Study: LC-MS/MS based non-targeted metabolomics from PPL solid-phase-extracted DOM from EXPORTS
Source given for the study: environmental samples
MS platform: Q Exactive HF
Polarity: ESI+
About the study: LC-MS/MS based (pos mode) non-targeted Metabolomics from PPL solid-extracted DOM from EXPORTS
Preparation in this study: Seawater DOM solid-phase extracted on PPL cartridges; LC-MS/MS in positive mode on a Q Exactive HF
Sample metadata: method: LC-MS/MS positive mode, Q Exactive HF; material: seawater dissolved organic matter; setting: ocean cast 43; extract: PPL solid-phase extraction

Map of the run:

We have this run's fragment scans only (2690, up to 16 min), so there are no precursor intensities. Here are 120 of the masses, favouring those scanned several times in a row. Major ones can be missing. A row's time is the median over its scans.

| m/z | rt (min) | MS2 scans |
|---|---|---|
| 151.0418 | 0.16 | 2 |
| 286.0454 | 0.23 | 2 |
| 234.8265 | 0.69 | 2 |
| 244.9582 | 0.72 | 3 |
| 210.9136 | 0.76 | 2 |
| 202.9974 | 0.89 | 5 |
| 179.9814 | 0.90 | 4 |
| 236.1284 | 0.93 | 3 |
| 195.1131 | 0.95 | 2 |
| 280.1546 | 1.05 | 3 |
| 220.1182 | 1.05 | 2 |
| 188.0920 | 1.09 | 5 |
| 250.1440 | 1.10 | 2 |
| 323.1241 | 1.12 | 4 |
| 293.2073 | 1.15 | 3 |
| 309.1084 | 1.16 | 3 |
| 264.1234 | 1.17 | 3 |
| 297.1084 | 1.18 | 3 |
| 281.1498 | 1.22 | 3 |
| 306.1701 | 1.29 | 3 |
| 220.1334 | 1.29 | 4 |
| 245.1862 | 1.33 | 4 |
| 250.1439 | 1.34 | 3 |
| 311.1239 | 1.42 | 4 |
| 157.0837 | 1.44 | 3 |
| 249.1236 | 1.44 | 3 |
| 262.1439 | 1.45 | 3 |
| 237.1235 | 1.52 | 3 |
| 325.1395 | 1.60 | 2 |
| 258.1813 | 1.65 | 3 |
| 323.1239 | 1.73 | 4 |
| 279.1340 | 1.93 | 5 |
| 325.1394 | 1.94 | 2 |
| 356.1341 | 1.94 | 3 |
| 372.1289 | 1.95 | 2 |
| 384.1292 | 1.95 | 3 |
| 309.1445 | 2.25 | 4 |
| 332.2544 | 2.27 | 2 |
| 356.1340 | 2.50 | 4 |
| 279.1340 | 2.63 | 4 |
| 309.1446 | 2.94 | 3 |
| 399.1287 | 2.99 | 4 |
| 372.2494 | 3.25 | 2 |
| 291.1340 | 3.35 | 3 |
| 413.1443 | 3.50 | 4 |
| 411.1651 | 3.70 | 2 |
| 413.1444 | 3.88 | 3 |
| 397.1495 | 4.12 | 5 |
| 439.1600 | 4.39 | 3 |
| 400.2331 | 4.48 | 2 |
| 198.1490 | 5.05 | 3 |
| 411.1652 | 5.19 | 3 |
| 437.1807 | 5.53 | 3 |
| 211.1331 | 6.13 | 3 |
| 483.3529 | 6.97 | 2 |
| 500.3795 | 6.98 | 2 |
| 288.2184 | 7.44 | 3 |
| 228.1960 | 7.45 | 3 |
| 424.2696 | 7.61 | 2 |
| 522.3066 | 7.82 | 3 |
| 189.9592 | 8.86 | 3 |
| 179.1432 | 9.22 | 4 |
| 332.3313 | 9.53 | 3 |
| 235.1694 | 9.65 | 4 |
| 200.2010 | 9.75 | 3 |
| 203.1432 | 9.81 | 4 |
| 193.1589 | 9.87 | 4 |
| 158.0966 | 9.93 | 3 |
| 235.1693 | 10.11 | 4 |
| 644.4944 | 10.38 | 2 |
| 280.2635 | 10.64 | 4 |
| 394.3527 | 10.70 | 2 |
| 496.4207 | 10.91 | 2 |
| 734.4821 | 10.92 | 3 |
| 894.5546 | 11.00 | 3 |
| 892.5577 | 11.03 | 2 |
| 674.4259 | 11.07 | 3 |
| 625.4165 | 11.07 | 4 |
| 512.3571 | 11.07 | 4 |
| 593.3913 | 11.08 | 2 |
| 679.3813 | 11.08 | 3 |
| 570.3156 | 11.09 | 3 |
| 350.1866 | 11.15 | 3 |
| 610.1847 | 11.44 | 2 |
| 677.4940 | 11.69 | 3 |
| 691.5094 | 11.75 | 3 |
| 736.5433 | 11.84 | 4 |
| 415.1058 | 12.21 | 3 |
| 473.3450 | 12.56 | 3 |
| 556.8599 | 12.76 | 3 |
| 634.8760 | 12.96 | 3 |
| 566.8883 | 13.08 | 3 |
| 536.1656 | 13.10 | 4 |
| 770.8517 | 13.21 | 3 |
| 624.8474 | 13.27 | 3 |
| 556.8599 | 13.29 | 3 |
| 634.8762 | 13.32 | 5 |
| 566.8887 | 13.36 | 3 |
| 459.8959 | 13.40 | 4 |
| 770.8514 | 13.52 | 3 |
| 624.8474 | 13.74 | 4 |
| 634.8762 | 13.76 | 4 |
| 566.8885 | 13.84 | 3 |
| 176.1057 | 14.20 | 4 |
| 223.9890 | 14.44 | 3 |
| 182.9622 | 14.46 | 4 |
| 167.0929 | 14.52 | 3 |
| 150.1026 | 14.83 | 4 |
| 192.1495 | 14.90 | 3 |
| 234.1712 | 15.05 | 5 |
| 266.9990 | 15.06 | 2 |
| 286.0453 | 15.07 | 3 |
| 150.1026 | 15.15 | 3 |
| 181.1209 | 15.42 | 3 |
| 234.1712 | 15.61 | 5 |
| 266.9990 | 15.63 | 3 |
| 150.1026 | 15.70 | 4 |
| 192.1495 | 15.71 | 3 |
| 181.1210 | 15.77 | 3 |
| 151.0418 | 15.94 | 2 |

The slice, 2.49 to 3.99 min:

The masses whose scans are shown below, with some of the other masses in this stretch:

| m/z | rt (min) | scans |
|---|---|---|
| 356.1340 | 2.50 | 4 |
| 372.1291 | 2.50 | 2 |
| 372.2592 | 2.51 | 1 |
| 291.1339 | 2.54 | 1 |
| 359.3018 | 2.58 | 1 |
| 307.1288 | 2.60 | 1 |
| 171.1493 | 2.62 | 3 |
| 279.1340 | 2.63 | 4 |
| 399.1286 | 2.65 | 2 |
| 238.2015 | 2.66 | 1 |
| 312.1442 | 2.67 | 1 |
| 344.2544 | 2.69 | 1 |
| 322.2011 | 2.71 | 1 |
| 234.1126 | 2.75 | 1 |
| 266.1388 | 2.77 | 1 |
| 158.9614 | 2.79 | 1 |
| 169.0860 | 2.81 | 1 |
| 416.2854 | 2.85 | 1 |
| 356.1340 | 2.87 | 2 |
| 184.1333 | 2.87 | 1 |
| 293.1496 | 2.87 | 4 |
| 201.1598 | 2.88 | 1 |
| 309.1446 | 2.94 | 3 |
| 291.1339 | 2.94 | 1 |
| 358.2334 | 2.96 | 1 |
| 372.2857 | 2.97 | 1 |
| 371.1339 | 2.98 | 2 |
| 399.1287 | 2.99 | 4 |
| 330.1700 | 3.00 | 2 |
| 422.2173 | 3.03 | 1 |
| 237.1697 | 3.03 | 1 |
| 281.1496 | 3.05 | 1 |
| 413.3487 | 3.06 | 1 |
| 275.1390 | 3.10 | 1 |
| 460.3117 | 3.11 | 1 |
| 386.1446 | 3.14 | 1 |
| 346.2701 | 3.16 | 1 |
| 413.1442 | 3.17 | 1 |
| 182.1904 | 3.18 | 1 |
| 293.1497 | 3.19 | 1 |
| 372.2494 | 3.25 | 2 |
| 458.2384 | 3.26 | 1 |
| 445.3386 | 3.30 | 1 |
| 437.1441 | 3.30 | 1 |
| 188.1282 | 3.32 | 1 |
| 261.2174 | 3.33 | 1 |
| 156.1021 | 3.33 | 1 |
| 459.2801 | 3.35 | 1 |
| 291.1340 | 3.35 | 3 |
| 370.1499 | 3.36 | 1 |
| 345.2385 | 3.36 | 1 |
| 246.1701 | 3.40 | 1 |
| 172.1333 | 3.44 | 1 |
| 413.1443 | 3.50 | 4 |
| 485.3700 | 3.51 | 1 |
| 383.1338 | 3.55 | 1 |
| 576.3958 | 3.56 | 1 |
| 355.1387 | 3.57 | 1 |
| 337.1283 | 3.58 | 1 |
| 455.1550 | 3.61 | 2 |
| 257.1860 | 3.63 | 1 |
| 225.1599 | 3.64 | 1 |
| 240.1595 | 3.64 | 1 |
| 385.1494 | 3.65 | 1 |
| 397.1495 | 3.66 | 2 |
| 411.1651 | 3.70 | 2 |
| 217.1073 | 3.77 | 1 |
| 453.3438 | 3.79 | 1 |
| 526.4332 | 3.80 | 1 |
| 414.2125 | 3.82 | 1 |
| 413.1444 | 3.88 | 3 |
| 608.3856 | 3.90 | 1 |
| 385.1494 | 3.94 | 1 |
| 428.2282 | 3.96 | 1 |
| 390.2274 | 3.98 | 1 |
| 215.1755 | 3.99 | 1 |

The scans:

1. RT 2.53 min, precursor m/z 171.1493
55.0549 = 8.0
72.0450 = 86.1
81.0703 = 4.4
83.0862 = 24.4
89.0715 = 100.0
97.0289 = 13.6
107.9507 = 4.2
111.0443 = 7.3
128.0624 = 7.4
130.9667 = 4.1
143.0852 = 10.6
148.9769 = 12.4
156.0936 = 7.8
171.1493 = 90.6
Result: C9H19N2O+; most likely C9H18N2O as [M+H]+. No structure assigned. Confidence 0.87.
Ranked candidates for C9H18N2O [M+H]+: 3-Cyclohexyl-1,1-dimethylurea, CN(C)C(=O)NC1CCCCC1 0.13 | not listed 0.87
Assigned peaks: 171.1493 C9H19N2O+ precursor | 89.0715 C3H9N2O+ | 83.0862 C6H11+ | 81.0703 C6H9+ | 72.0450 C3H6NO+ | 55.0549 C4H7+

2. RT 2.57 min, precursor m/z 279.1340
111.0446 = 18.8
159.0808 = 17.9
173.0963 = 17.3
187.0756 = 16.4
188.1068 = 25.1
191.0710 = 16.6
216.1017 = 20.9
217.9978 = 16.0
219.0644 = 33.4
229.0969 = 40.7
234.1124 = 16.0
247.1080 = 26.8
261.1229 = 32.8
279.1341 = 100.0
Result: Ion formula probably C14H19N2O4+. A better scan would help confirm this. Confidence 0.81.
Ranked candidates for C14H18N2O4 [M+H]+: Moskene, Cc1c([N+](=O)[O-])cc2c(c1[N+](=O)[O-])C(C)(C)CC2(C)C 0.27 | not listed 0.73
Assigned peaks: 279.1341 C14H19N2O4+ precursor | 247.1080 C13H15N2O3+ | 234.1124 C13H16NO3+ | 216.1017 C13H14NO2+ | 191.0710 C11H11O3+ | 188.1068 C12H14NO+ | 187.0756 C12H11O2+ | 173.0963 C12H13O+ | 159.0808 C11H11O+ | 111.0446 C6H7O2+

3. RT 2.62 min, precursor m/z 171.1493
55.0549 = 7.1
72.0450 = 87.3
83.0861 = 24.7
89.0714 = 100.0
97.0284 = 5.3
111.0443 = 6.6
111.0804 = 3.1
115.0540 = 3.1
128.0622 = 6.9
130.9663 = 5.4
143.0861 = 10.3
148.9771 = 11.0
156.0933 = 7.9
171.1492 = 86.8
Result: [M+H]+ of C9H18N2O; best candidate, uncertain: 3-Cyclohexyl-1,1-dimethylurea, CN(C)C(=O)NC1CCCCC1. Confidence 0.54.
Ranked candidates for C9H18N2O [M+H]+: 3-Cyclohexyl-1,1-dimethylurea, CN(C)C(=O)NC1CCCCC1 0.54 | not listed 0.46
Assigned peaks: 171.1492 C9H19N2O+ precursor | 89.0714 C3H9N2O+ | 83.0861 C6H11+ | 72.0450 C3H6NO+ | 55.0549 C4H7+

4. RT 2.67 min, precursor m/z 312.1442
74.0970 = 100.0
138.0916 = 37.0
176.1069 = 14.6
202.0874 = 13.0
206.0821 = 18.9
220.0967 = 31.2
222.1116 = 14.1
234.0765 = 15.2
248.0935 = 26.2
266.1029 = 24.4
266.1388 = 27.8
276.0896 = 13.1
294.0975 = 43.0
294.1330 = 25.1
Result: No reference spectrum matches. No formula scored well. Losses from the precursor: CH2O2 to 266.1388, C2H6O to 266.1029. Fragments with one fitting formula: 138.0916 C8H12NO+, 74.0970 C4H12N+.

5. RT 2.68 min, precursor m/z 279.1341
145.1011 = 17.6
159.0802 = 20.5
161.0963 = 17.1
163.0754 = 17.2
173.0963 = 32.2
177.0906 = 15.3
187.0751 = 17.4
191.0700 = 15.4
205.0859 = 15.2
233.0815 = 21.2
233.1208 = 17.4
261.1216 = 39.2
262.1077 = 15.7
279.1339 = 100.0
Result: Ion formula probably C14H19N2O4+. A better scan would help confirm this. Confidence 0.81.
Ranked candidates for C14H18N2O4 [M+H]+: Moskene, Cc1c([N+](=O)[O-])cc2c(c1[N+](=O)[O-])C(C)(C)CC2(C)C 0.27 | not listed 0.73
Assigned peaks: 279.1339 C14H19N2O4+ precursor | 262.1077 C14H16NO4+ | 233.0815 C13H13O4+ | 205.0859 C12H13O3+ | 191.0700 C11H11O3+ | 187.0751 C12H11O2+ | 177.0906 C11H13O2+ | 173.0963 C12H13O+ | 163.0754 C10H11O2+ | 161.0963 C11H13O+ | 159.0802 C11H11O+ | 145.1011 C11H13+

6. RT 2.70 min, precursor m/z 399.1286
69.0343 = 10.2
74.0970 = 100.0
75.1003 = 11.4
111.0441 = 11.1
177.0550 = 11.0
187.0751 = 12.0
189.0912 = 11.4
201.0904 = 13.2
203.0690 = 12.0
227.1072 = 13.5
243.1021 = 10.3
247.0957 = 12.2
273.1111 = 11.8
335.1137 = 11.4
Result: C18H23O10+; most likely C18H22O10 as [M+H]+. No structure assigned.

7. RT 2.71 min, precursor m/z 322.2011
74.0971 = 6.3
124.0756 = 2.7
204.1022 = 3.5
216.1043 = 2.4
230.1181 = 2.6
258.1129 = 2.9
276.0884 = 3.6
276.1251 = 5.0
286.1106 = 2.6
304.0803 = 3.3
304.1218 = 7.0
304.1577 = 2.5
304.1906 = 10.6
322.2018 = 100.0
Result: Ion formula probably C18H28NO4+.

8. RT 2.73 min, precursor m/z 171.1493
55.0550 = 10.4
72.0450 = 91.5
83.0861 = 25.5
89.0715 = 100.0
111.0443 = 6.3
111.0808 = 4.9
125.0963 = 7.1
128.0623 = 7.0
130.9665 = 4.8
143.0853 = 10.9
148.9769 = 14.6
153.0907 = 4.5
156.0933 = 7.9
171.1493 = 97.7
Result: [M+H]+ of C9H18N2O; best candidate, uncertain: 3-Cyclohexyl-1,1-dimethylurea, CN(C)C(=O)NC1CCCCC1. Confidence 0.63.
Ranked candidates for C9H18N2O [M+H]+: 3-Cyclohexyl-1,1-dimethylurea, CN(C)C(=O)NC1CCCCC1 0.63 | not listed 0.37
Assigned peaks: 171.1493 C9H19N2O+ precursor | 125.0963 C8H13O+ | 111.0808 C7H11O+ | 89.0715 C3H9N2O+ | 83.0861 C6H11+ | 72.0450 C3H6NO+ | 55.0550 C4H7+

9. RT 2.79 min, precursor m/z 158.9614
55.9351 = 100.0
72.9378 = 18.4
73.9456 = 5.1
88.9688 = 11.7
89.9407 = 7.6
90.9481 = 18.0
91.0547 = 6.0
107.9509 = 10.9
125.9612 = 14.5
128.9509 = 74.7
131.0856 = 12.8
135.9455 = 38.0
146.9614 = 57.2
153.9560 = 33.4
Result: Likely salt cluster ion. Confidence 0.80.

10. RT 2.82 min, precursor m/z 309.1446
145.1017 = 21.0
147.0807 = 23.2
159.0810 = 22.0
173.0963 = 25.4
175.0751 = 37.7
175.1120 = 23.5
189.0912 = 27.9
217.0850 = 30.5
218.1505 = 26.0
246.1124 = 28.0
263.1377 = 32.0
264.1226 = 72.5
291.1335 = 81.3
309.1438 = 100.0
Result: Ion formula C15H21N2O5+; adduct and structure open. A better scan would help confirm this. Confidence 0.97.
Assigned peaks: 309.1438 C15H21N2O5+ precursor | 246.1124 C14H16NO3+ | 189.0912 C12H13O2+ | 175.1120 C12H15O+ | 175.0751 C11H11O2+ | 173.0963 C12H13O+ | 159.0810 C11H11O+ | 147.0807 C10H11O+ | 145.1017 C11H13+

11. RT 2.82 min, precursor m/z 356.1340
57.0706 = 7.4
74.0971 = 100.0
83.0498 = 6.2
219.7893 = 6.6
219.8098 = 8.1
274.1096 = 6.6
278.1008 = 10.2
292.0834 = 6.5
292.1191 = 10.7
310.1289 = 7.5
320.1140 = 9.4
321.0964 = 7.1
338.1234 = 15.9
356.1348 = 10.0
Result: Ion formula C16H22NO8+; adduct and structure open. Confidence 0.98.
Assigned peaks: 356.1348 C16H22NO8+ precursor | 320.1140 C16H18NO6+ | 310.1289 C15H20NO6+ | 292.1191 C15H18NO5+ | 292.0834 C14H14NO6+ | 83.0498 C5H7O+ | 74.0971 C4H12N+ | 57.0706 C4H9+

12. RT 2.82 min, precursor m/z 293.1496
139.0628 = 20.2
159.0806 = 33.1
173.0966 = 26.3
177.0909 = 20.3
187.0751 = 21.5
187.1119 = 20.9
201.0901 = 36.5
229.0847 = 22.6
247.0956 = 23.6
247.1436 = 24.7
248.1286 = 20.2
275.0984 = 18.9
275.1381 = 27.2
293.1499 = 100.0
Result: Ion formula C15H21N2O4+; adduct and structure open. A better scan would help confirm this. Confidence 0.93.
Assigned peaks: 293.1499 C15H21N2O4+ precursor | 248.1286 C14H18NO3+ | 187.1119 C13H15O+ | 187.0751 C12H11O2+ | 177.0909 C11H13O2+ | 173.0966 C12H13O+ | 159.0806 C11H11O+ | 139.0628 C7H9NO2+•

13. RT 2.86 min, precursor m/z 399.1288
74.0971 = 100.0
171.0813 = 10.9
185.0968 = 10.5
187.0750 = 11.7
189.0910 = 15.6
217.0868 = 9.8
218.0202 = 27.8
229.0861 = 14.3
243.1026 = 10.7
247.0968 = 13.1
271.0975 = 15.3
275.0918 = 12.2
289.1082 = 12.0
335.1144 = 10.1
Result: C18H23O10+; most likely C18H22O10 as [M+H]+. No structure assigned. Confidence 0.91.
Assigned peaks: 335.1144 C17H19O7+ | 289.1082 C16H17O5+ | 275.0918 C15H15O5+ | 271.0975 C16H15O4+ | 247.0968 C14H15O4+ | 243.1026 C15H15O3+ | 229.0861 C14H13O3+ | 217.0868 C13H13O3+ | 189.0910 C12H13O2+ | 187.0750 C12H11O2+ | 185.0968 C13H13O+ | 171.0813 C12H11O+

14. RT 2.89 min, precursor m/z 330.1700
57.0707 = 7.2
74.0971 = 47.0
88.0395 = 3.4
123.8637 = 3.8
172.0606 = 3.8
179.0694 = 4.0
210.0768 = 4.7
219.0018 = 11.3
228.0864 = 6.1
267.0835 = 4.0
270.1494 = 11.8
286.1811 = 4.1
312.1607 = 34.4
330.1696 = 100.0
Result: C19H24NO4+; most likely C19H23NO4 as [M+H]+. No structure assigned. Confidence 0.77.
Assigned peaks: 330.1696 C19H24NO4+ precursor | 312.1607 C19H22NO3+ | 286.1811 C18H24NO2+ | 270.1494 C17H20NO2+ | 210.0768 C10H12NO4+ | 172.0606 C7H10NO4+ | 88.0395 C3H6NO2+ | 74.0971 C4H12N+ | 57.0707 C4H9+

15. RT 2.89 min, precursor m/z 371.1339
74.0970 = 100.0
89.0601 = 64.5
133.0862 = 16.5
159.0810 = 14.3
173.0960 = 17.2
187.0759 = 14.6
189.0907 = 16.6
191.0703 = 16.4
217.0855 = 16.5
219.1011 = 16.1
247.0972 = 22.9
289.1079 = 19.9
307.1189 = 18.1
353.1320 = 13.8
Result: C17H23O9+; most likely C17H22O9 as [M+H]+. No structure assigned. Confidence 0.79.
Assigned peaks: 307.1189 C16H19O6+ | 289.1079 C16H17O5+ | 247.0972 C14H15O4+ | 191.0703 C11H11O3+ | 189.0907 C12H13O2+ | 187.0759 C12H11O2+ | 173.0960 C12H13O+ | 159.0810 C11H11O+ | 133.0862 C6H13O3+ | 89.0601 C4H9O2+

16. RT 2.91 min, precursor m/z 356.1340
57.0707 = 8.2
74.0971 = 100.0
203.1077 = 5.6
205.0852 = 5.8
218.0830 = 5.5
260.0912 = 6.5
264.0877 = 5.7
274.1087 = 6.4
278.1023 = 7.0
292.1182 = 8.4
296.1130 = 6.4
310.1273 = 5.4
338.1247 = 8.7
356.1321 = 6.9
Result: Ion formula probably C16H22NO8+. Confidence 0.84.
Assigned peaks: 356.1321 C16H22NO8+ precursor | 338.1247 C16H20NO7+ | 296.1130 C14H18NO6+ | 292.1182 C15H18NO5+ | 278.1023 C14H16NO5+ | 274.1087 C15H16NO4+ | 264.0877 C13H14NO5+ | 203.1077 C13H15O2+ | 74.0971 C4H12N+ | 57.0707 C4H9+

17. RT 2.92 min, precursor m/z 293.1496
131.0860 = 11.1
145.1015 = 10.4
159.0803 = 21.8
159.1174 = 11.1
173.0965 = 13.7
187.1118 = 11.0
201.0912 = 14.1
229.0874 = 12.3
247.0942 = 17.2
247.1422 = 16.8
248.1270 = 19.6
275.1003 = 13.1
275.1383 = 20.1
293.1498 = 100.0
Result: Ion formula C15H21N2O4+; adduct and structure open. A better scan would help confirm this. Confidence 0.96.
Ranked candidates for C15H20N2O4 [M+H]+: Bripiodionen, CC(C)C1OC(=C2C(=O)C(CC(N)=O)N=C2O)C=CC1C 0.15 | Epiderstatin, CC1CC(C)C(O)=NC1=CC(=O)CC1CC(=O)N=C(O)C1 0.11 | CC1CC(C)C(O)=C(C(=N)CC2CC(=O)NC(=O)C2)C1=O 0.03 | not listed 0.71
Assigned peaks: 293.1498 C15H21N2O4+ precursor | 229.0874 C14H13O3+ | 201.0912 C13H13O2+ | 187.1118 C13H15O+ | 173.0965 C12H13O+ | 159.1174 C12H15+ | 159.0803 C11H11O+ | 145.1015 C11H13+ | 131.0860 C10H11+

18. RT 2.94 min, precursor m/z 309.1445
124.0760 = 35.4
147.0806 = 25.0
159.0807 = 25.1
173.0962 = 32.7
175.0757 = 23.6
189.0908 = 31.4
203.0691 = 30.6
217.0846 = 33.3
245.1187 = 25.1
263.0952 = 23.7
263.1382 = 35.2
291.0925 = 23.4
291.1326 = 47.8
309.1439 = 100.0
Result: Ion formula probably C15H21N2O5+. A better scan would help confirm this. Confidence 0.82.
Assigned peaks: 309.1439 C15H21N2O5+ precursor | 189.0908 C12H13O2+ | 175.0757 C11H11O2+ | 173.0962 C12H13O+ | 159.0807 C11H11O+ | 147.0806 C10H11O+ | 124.0760 C7H10NO+

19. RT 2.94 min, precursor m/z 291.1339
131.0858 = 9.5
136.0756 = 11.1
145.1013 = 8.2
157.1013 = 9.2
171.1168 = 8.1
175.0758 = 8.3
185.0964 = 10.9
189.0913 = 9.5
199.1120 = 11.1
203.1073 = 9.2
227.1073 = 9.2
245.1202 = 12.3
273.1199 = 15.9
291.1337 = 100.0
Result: Ion formula probably C15H19N2O4+. Confidence 0.60.
Assigned peaks: 291.1337 C15H19N2O4+ precursor | 203.1073 C13H15O2+ | 199.1120 C14H15O+ | 189.0913 C12H13O2+ | 185.0964 C13H13O+ | 175.0758 C11H11O2+ | 171.1168 C13H15+ | 157.1013 C12H13+ | 145.1013 C11H13+ | 136.0756 C8H10NO+ | 131.0858 C10H11+

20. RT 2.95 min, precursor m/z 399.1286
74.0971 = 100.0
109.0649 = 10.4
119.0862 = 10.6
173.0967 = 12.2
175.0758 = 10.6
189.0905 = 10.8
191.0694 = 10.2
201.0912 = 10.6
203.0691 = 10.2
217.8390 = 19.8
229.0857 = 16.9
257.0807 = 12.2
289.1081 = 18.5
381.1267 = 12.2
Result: C18H23O10+; most likely C18H22O10 as [M+H]+. No structure assigned.

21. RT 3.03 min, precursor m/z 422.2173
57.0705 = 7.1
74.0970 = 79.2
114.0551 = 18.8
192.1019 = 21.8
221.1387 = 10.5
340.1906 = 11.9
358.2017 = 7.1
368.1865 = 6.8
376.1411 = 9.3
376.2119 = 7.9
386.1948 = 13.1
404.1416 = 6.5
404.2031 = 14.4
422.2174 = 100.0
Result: C22H32NO7+; most likely C22H31NO7 as [M+H]+. No structure assigned. Confidence 0.73.
Assigned peaks: 422.2174 C22H32NO7+ precursor | 376.2119 C21H30NO5+ | 368.1865 C22H26NO4+ | 358.2017 C21H28NO4+ | 221.1387 C10H21O5+ | 192.1019 C11H14NO2+ | 114.0551 C5H8NO2+ | 74.0970 C4H12N+ | 57.0705 C4H9+

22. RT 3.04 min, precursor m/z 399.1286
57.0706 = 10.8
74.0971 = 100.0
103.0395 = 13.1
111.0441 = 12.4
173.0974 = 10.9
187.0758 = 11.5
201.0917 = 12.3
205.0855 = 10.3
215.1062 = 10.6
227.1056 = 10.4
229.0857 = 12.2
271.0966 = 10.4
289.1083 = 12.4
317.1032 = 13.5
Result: C18H23O10+; most likely C18H22O10 as [M+H]+. No structure assigned.

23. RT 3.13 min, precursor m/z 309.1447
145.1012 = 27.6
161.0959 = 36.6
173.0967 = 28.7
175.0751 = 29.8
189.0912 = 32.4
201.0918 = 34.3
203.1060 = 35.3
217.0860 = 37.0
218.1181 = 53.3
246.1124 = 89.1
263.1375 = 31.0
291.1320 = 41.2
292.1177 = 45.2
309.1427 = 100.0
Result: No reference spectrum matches. No formula scored well. Fragments with one fitting formula: 145.1012 C11H13+.

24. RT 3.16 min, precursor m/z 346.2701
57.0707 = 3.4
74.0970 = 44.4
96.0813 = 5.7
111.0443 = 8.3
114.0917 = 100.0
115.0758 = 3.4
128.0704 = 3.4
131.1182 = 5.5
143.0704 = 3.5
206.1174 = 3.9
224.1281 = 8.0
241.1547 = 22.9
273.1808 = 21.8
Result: Ion formula probably C17H36N3O4+. Another ion of the same compound would help confirm this. Confidence 0.75.
Assigned peaks: 131.1182 C6H15N2O+ | 114.0917 C6H12NO+ | 111.0443 C6H7O2+ | 96.0813 C6H10N+ | 74.0970 C4H12N+

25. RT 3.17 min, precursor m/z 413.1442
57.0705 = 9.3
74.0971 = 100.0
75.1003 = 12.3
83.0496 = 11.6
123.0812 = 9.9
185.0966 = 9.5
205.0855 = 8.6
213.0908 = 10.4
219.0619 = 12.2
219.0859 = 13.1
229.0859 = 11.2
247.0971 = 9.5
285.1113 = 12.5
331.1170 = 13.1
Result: Ion formula probably C19H25O10+. Some main peaks are unassigned, so the spectrum may be mixed.

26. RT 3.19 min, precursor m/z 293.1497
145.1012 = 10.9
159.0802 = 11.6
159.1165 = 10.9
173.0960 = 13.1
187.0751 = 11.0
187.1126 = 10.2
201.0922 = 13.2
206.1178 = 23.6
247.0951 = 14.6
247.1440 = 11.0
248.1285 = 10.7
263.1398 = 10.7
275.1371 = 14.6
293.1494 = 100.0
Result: Ion formula probably C15H21N2O4+. Confidence 0.88.
Ranked candidates for C15H20N2O4 [M+H]+: Epiderstatin, CC1CC(C)C(O)=NC1=CC(=O)CC1CC(=O)N=C(O)C1 0.26 | Bripiodionen, CC(C)C1OC(=C2C(=O)C(CC(N)=O)N=C2O)C=CC1C 0.14 | CC1CC(C)C(O)=C(C(=N)CC2CC(=O)NC(=O)C2)C1=O 0.04 | not listed 0.56
Assigned peaks: 293.1494 C15H21N2O4+ precursor | 263.1398 C14H19N2O3+ | 248.1285 C14H18NO3+ | 247.1440 C14H19N2O2+ | 206.1178 C12H16NO2+ | 201.0922 C13H13O2+ | 187.1126 C13H15O+ | 187.0751 C12H11O2+ | 173.0960 C12H13O+ | 159.1165 C12H15+ | 159.0802 C11H11O+ | 145.1012 C11H13+

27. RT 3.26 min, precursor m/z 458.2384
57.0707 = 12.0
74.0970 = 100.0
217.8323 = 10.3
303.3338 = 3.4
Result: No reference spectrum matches. Ranked ion formulas (unconfirmed): C22H36NO9+, score 0.24. Fragments with one fitting formula: 74.0970 C4H12N+.

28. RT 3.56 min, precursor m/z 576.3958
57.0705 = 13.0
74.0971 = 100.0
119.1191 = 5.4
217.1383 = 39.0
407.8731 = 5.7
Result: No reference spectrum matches. No formula scored well. Fragments with one fitting formula: 74.0971 C4H12N+, 57.0705 C4H9+.

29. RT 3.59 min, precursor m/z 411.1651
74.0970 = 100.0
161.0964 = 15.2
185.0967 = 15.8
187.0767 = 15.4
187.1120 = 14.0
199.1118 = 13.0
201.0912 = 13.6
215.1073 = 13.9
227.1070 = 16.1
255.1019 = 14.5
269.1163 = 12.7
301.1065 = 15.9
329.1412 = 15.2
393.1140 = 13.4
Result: Ion formula probably C20H27O9+. Confidence 0.85.
Assigned peaks: 227.1070 C15H15O2+ | 215.1073 C14H15O2+ | 201.0912 C13H13O2+ | 199.1118 C14H15O+ | 187.1120 C13H15O+ | 187.0767 C12H11O2+ | 185.0967 C13H13O+ | 161.0964 C11H13O+

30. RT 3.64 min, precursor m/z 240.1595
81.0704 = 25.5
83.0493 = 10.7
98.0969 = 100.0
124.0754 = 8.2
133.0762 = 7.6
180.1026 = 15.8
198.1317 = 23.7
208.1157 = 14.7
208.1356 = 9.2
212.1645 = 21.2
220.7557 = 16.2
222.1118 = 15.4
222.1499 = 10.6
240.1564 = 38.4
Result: Ion formula C13H22NO3+; adduct and structure open. Confidence 1.00.
Assigned peaks: 222.1499 C13H20NO2+ | 212.1645 C12H22NO2+ | 180.1026 C10H14NO2+ | 124.0754 C7H10NO+ | 98.0969 C6H12N+ | 83.0493 C5H7O+ | 81.0704 C6H9+

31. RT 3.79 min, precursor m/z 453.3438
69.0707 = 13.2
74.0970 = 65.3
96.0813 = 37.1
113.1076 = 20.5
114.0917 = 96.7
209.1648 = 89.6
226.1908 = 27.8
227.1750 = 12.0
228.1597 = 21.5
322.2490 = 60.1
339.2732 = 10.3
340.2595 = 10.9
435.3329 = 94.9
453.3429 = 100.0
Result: Ion formula C24H45N4O4+; adduct and structure open. Confidence 0.99. Class: Lactams.
Assigned peaks: 453.3429 C24H45N4O4+ precursor | 322.2490 C18H32N3O2+ | 228.1597 C12H22NO3+ | 209.1648 C12H21N2O+ | 114.0917 C6H12NO+ | 113.1076 C6H13N2+ | 96.0813 C6H10N+ | 74.0970 C4H12N+ | 69.0707 C5H9+

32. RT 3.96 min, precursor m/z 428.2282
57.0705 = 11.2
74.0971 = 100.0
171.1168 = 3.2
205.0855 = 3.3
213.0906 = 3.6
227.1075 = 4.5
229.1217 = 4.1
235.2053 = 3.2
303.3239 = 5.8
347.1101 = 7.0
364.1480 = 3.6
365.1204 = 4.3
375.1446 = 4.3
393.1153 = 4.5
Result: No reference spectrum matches. No formula scored well. Fragments with one fitting formula: 74.0971 C4H12N+, 57.0705 C4H9+.

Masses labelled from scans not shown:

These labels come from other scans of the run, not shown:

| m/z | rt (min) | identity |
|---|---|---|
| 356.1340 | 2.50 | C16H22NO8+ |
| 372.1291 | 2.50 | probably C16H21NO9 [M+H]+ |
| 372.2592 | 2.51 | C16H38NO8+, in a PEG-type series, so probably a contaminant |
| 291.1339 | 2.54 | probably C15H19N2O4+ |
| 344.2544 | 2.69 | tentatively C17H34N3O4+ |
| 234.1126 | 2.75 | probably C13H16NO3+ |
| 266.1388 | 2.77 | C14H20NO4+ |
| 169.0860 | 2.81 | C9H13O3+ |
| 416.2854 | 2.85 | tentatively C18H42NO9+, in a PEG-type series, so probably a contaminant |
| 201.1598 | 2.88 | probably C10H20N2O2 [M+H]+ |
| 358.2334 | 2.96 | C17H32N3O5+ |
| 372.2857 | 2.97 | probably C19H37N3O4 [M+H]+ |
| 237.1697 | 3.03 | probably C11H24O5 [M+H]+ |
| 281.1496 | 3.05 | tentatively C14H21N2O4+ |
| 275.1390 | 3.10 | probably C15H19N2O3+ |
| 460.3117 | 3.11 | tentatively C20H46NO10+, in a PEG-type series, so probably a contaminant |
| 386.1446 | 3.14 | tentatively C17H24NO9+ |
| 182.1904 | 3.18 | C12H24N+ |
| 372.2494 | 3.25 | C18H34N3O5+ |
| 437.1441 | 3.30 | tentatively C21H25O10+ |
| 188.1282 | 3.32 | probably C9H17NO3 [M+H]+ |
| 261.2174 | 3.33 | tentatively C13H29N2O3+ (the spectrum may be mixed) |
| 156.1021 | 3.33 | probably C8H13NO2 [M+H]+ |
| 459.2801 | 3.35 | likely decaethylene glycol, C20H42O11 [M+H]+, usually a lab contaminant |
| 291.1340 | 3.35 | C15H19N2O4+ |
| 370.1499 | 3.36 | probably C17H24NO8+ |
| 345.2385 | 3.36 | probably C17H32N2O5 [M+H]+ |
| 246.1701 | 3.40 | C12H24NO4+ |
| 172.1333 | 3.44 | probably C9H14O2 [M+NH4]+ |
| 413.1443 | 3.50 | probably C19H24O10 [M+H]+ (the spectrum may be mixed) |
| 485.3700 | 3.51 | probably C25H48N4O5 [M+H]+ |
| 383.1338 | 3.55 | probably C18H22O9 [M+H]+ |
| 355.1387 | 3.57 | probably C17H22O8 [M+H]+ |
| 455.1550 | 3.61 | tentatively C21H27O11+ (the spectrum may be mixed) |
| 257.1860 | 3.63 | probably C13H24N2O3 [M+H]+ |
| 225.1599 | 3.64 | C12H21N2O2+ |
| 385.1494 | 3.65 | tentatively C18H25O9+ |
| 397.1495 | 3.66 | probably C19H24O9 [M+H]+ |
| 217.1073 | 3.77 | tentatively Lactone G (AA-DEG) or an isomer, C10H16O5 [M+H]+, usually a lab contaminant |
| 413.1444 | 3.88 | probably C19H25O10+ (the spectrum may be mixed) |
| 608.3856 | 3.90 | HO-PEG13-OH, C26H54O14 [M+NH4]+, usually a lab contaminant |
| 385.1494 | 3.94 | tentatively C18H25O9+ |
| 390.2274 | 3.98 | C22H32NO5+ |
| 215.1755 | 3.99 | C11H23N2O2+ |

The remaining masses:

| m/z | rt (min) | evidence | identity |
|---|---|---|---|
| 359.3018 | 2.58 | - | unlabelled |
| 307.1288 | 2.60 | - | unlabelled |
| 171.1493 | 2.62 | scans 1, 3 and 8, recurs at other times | tentatively 3-Cyclohexyl-1,1-dimethylurea, C9H18N2O [M+H]+ (perhaps background, or a peak's tail) |
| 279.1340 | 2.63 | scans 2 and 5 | tentatively C14H19N2O4+ |
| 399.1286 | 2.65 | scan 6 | probably C18H22O10 [M+H]+ |
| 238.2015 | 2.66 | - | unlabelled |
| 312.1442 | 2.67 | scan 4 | unlabelled |
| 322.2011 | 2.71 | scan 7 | tentatively C18H28NO4+ |
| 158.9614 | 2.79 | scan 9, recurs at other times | probably a salt cluster ion (perhaps background, or a peak's tail) |
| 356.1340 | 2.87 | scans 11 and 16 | C16H22NO8+ |
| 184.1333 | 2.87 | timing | probably [M+H-NH3]+ of the molecule that gives 201.1598 (C10H20N2O2) |
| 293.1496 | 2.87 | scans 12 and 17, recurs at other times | probably C15H21N2O4+ (perhaps background, or a peak's tail) |
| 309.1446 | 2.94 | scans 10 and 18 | probably C15H21N2O5+ |
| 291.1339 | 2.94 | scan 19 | tentatively C15H19N2O4+ |
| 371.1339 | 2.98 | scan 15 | probably C17H22O9 [M+H]+ |
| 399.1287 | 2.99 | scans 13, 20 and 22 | probably C18H22O10 [M+H]+ |
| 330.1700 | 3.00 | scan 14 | probably C19H23NO4 [M+H]+ |
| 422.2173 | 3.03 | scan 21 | probably C22H31NO7 [M+H]+ |
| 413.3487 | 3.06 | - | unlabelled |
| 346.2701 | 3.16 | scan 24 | tentatively C17H36N3O4+ |
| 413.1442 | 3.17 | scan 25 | tentatively C19H25O10+ (the spectrum may be mixed) |
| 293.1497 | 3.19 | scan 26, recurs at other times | tentatively C15H21N2O4+ (perhaps background, or a peak's tail) |
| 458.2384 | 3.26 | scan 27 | unlabelled |
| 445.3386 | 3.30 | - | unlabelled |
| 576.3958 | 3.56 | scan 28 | unlabelled |
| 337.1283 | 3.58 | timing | probably [M+H-H2O]+ of the molecule that gives 355.1387 (C17H22O8) |
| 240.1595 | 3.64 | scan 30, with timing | probably [M+H-NH3]+ of the molecule that gives 257.1860 (C13H24N2O3) |
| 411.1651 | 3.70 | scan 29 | tentatively C20H27O9+ |
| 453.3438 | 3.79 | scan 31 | C24H45N4O4+ |
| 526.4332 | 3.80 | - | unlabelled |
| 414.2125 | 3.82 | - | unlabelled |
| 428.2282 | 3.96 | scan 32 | unlabelled |

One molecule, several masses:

- At 2.88 min, 2 masses probably come from one molecule, C10H20N2O2: 201.1598 [M+H]+ and 184.1333 [M+H-NH3]+.
- At 3.57 min, 2 masses probably come from one molecule, C17H22O8: 355.1387 [M+H]+ and 337.1283 [M+H-H2O]+.
- At 3.63 min, 2 masses probably come from one molecule, C13H24N2O3: 257.1860 [M+H]+ and 240.1595 [M+H-NH3]+.